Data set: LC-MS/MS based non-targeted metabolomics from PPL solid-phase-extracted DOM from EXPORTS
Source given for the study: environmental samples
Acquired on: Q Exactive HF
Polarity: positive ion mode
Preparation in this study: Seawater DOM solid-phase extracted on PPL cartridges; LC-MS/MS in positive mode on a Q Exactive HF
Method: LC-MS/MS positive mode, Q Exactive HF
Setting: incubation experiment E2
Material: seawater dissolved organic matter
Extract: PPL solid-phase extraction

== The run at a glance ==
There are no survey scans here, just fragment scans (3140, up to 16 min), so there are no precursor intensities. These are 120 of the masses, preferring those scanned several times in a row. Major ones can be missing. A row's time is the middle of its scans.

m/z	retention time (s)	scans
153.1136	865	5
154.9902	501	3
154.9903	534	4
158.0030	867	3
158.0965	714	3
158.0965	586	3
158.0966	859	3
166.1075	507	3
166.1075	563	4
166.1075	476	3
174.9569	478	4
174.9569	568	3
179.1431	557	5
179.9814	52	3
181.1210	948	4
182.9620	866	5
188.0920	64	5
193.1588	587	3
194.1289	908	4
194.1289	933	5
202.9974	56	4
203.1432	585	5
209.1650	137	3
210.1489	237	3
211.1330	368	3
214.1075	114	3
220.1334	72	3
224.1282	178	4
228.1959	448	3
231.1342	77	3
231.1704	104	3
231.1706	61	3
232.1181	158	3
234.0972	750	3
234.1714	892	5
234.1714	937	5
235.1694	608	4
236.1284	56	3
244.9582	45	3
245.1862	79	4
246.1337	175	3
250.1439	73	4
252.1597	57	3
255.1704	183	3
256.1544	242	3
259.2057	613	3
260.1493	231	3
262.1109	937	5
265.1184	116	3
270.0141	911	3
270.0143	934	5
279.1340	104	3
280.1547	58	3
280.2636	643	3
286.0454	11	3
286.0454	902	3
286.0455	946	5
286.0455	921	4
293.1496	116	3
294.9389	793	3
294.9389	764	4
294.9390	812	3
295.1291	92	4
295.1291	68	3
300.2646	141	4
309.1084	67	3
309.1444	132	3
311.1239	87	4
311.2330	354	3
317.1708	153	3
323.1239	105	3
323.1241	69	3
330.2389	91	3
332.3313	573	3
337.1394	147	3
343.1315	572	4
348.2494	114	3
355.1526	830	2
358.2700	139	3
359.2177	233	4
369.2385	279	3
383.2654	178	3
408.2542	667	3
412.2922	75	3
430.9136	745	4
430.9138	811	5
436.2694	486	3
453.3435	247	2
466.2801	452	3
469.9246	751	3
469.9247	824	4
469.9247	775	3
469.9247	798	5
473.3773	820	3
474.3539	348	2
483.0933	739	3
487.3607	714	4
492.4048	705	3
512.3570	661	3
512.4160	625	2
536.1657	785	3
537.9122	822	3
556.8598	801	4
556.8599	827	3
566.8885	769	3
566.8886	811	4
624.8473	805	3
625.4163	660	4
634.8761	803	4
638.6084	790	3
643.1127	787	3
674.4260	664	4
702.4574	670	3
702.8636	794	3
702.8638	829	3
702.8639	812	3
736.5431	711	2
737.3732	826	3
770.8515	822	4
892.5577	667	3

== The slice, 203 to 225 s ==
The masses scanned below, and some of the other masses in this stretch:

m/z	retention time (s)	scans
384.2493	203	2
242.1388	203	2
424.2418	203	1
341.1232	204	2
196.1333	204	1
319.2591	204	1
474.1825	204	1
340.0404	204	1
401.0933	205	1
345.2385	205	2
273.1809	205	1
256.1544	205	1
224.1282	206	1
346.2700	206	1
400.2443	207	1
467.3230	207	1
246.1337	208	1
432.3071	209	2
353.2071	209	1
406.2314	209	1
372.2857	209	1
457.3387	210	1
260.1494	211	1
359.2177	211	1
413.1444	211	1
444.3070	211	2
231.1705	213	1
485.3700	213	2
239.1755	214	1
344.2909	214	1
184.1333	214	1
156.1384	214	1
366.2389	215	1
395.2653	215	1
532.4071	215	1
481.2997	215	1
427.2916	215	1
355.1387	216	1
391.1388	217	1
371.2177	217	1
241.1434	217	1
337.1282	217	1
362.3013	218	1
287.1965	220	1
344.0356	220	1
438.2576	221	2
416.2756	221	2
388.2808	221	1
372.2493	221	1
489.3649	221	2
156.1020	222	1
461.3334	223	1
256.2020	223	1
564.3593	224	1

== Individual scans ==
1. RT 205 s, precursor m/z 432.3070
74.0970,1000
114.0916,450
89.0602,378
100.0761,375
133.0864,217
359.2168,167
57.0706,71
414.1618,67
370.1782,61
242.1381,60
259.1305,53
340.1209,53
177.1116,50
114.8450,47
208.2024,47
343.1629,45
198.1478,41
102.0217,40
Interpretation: Ion formula probably C21H42N3O6+. This scan alone may not settle the call. Estimated probability 0.75.

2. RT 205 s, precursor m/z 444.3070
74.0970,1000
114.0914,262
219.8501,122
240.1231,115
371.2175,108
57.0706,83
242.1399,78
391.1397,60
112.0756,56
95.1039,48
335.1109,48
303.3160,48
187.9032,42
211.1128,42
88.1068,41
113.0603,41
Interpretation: Likely formula C22H41N3O6 ([M+H]+, ion C22H42N3O6+). This scan alone may not settle the call. Estimated probability 0.89.

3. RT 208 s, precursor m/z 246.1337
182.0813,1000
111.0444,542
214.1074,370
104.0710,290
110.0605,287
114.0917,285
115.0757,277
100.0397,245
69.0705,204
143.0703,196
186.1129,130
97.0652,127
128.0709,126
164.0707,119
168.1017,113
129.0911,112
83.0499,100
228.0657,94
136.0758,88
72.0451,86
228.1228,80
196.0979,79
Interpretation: Fragments: 182.0813 C9H12NO3+, 111.0444 C6H7O2+. Likely formula C11H19NO5 ([M+H]+, ion C11H20NO5+). Estimated probability 0.98.

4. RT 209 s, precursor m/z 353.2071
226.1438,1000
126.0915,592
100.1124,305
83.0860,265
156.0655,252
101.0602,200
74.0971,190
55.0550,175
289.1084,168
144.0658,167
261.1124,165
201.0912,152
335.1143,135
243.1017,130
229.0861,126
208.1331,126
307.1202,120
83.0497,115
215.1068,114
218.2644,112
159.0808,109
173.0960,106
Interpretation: Ion formula probably C18H29N2O5+. This ion alone may not settle the call. Estimated probability 0.77.

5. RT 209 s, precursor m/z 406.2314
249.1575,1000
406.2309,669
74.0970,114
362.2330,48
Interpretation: Fragment formulas: 249.1575 C12H22N2NaO2+, 74.0970 C4H12N+. Ion formula probably C19H33N3NaO5+. Estimated probability 0.65.

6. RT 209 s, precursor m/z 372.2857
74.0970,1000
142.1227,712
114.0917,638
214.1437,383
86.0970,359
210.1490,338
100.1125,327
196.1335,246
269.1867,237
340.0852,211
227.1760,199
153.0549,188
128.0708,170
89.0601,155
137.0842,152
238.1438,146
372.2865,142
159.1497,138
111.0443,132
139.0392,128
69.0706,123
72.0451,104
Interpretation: Ion formula probably C19H38N3O4+. This spectrum alone may not be enough to confirm it. Estimated probability 0.60.

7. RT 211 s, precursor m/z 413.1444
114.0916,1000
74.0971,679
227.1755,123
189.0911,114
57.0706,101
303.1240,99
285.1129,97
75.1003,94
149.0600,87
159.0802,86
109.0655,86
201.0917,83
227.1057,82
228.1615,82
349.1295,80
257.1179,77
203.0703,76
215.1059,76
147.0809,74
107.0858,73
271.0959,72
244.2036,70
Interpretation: Ion formula C19H25O10+; adduct and structure open. This scan alone may not settle the call. Much of the strong signal is not assigned to this ion.

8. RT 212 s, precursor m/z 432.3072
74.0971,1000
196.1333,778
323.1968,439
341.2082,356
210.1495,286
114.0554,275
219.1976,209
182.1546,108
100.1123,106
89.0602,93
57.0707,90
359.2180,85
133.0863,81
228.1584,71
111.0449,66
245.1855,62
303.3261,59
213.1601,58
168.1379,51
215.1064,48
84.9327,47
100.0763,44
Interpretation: Assigned product ions: 196.1333 C11H18NO2+, 74.0971 C4H12N+. Ion formula probably C21H42N3O6+. Estimated probability 0.58.

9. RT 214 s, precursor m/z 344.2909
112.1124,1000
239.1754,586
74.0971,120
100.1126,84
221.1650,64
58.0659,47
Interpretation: Ion formula probably C18H38N3O3+. This ion alone may not settle the call. Estimated probability 0.82.

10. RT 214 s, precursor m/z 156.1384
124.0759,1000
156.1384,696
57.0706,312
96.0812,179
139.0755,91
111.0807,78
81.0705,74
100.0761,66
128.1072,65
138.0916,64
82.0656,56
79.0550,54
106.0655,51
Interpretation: Peaks explained: 96.0812 C6H10N+, 57.0706 C4H9+. Likely formula C9H17NO ([M+H]+, ion C9H18NO+).

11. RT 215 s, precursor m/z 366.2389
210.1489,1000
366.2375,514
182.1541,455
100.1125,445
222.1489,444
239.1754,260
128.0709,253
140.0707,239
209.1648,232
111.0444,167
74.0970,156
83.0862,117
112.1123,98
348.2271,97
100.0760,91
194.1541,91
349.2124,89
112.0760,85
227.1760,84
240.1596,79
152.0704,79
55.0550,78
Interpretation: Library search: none. No formula scored well. Small ions: 140.0707 C7H10NO2+, 128.0709 C6H10NO2+, 111.0444 C6H7O2+, 100.1125 C6H14N+, 74.0970 C4H12N+.

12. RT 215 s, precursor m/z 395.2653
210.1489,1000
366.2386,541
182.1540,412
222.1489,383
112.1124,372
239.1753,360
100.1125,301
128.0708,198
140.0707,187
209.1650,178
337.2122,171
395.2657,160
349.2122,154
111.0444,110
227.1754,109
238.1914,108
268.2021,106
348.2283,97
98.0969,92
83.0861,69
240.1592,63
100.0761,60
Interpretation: Fragments: 222.1489 C13H20NO2+, 210.1489 C12H20NO2+, 182.1540 C11H20NO+, 112.1124 C7H14N+. Ion formula probably C20H35N4O4+. Estimated probability 0.80.

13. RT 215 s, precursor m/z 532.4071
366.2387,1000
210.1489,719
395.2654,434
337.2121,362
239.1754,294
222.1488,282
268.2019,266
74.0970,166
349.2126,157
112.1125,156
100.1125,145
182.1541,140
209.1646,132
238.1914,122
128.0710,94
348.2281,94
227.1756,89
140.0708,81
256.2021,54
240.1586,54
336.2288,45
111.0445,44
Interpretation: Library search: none. No formula scored well. Small ions: 140.0708 C7H10NO2+, 128.0710 C6H10NO2+, 112.1125 C7H14N+, 100.1125 C6H14N+, 74.0970 C4H12N+.

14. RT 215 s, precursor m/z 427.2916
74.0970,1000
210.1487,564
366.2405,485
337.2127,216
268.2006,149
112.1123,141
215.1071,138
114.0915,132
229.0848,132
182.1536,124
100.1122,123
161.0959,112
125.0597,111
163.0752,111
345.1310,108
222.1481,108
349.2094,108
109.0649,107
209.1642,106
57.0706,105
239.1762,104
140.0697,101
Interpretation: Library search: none. Candidate ion formulas, none certain: C21H39N4O5+ 0.14. Small ions: 125.0597 C7H9O2+, 114.0915 C6H12NO+, 112.1123 C7H14N+, 100.1122 C6H14N+, 74.0970 C4H12N+.

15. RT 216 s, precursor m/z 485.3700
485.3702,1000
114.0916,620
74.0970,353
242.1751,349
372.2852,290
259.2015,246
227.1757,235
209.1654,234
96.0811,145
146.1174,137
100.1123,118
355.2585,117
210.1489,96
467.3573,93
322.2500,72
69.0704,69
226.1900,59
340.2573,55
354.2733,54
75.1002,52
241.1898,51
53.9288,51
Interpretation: Peaks explained: 242.1751 C13H24NO3+, 114.0916 C6H12NO+, 74.0970 C4H12N+. Likely formula C25H48N4O5 ([M+H]+, ion C25H49N4O5+). Estimated probability 0.96.
Ranked candidates for C25H48N4O5 [M+H]+: COC(=O)CCCCCNC(=O)CCCCCNC(=O)CCCCCNC(=O)CCCCCN (in silico), p=0.21 | something else, p=0.79

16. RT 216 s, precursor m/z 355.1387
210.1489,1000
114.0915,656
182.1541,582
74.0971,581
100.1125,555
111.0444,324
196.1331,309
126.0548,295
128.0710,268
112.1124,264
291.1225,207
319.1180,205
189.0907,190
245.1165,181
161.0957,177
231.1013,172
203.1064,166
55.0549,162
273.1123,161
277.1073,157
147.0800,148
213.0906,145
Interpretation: Ion formula probably C17H23O8+. This scan alone may not settle the call.

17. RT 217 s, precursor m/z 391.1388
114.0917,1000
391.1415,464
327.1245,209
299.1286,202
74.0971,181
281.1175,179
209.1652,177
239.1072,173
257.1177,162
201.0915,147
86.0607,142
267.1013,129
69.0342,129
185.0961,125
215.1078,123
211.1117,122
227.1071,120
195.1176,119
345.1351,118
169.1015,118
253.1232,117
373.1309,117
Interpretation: Fragments: 327.1245 C19H19O5+, 299.1286 C18H19O4+. Likely formula C20H22O8 ([M+H]+, ion C20H23O8+). Estimated probability 0.83.

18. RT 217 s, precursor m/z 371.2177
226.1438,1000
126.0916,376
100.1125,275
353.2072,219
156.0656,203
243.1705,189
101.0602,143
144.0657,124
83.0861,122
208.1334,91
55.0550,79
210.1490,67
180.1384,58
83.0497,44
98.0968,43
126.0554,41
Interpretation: Fragment formulas: 226.1438 C12H20NO3+, 126.0916 C7H12NO+, 100.1125 C6H14N+. Likely formula C18H30N2O6 ([M+H]+, ion C18H31N2O6+). Estimated probability 0.86.

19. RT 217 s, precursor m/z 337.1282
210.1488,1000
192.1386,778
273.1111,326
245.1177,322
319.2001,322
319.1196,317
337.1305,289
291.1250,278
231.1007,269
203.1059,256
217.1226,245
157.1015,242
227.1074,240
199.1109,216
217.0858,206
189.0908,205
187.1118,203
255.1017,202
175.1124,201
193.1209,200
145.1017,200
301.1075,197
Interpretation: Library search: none. No formula scored well. Precursor loses H2O to 319.1196, 2 H2O to 301.1075. Small ions: 157.1015 C12H13+, 145.1017 C11H13+.

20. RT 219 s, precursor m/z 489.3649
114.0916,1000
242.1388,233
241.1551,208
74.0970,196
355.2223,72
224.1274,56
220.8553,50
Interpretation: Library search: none. Candidate ion formulas, none certain: C24H49N4O6+ 0.09. Small ions: 114.0916 C6H12NO+, 74.0970 C4H12N+.

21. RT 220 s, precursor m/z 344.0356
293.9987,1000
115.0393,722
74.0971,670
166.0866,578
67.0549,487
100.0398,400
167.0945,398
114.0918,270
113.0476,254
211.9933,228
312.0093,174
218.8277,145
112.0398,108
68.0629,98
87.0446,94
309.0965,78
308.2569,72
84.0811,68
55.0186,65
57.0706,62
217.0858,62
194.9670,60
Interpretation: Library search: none. No formula scored well. Precursor loses CH4O to 312.0093, C5H8O4 to 211.9933. Small ions: 115.0393 C5H7O3+, 114.0918 C6H12NO+, 100.0398 C4H6NO2+, 74.0971 C4H12N+, 67.0549 C5H7+.

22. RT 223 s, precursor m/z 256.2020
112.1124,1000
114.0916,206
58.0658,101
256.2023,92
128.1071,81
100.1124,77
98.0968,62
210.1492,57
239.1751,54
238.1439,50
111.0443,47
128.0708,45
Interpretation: Peaks explained: 114.0916 C6H12NO+, 112.1124 C7H14N+, 58.0658 C3H8N+. Ion formula C13H26N3O2+; adduct and structure open. Estimated probability 0.95.

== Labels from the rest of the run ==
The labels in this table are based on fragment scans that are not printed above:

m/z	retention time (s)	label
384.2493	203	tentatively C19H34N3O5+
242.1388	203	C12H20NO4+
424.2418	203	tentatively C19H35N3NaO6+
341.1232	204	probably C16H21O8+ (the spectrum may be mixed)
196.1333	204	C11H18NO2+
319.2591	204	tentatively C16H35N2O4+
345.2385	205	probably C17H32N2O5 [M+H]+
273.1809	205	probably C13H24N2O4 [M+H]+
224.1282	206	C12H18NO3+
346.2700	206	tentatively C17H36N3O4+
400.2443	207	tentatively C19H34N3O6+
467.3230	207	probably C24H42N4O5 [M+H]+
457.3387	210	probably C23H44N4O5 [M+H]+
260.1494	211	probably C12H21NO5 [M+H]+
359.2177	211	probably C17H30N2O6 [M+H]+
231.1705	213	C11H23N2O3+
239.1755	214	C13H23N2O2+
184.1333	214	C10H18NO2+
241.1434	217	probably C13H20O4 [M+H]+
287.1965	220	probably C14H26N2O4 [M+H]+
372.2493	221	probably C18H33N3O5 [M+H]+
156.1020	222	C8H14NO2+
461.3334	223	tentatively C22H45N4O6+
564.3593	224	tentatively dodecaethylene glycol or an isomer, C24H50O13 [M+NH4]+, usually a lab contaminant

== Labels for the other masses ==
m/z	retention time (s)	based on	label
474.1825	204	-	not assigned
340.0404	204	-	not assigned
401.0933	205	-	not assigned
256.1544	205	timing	probably [M+H-NH3]+ of the molecule that gives 273.1809 (C13H24N2O4)
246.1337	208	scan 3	probably C11H19NO5 [M+H]+
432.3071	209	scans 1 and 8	tentatively C21H42N3O6+
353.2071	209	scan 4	tentatively C18H29N2O5+
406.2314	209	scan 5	tentatively C19H33N3NaO5+
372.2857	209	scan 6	tentatively C19H38N3O4+
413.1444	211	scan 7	probably C19H25O10+ (the spectrum may be mixed)
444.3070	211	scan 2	probably C22H41N3O6 [M+H]+
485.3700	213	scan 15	probably C25H48N4O5 [M+H]+
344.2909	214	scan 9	tentatively C18H38N3O3+
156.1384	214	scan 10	probably C9H17NO [M+H]+
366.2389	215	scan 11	not assigned
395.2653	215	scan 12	tentatively C20H35N4O4+
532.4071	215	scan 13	not assigned
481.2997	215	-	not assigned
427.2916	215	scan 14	not assigned
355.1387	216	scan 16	tentatively C17H23O8+
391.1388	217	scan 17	probably C20H22O8 [M+H]+
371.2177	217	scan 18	probably C18H30N2O6 [M+H]+
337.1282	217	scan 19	not assigned
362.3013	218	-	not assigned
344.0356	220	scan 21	not assigned
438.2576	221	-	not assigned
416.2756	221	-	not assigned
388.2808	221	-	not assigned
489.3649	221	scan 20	not assigned
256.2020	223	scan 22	C13H26N3O2+

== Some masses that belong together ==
- At 205 s, 2 masses probably come from one molecule, C13H24N2O4: 273.1809 [M+H]+ and 256.1544 [M+H-NH3]+.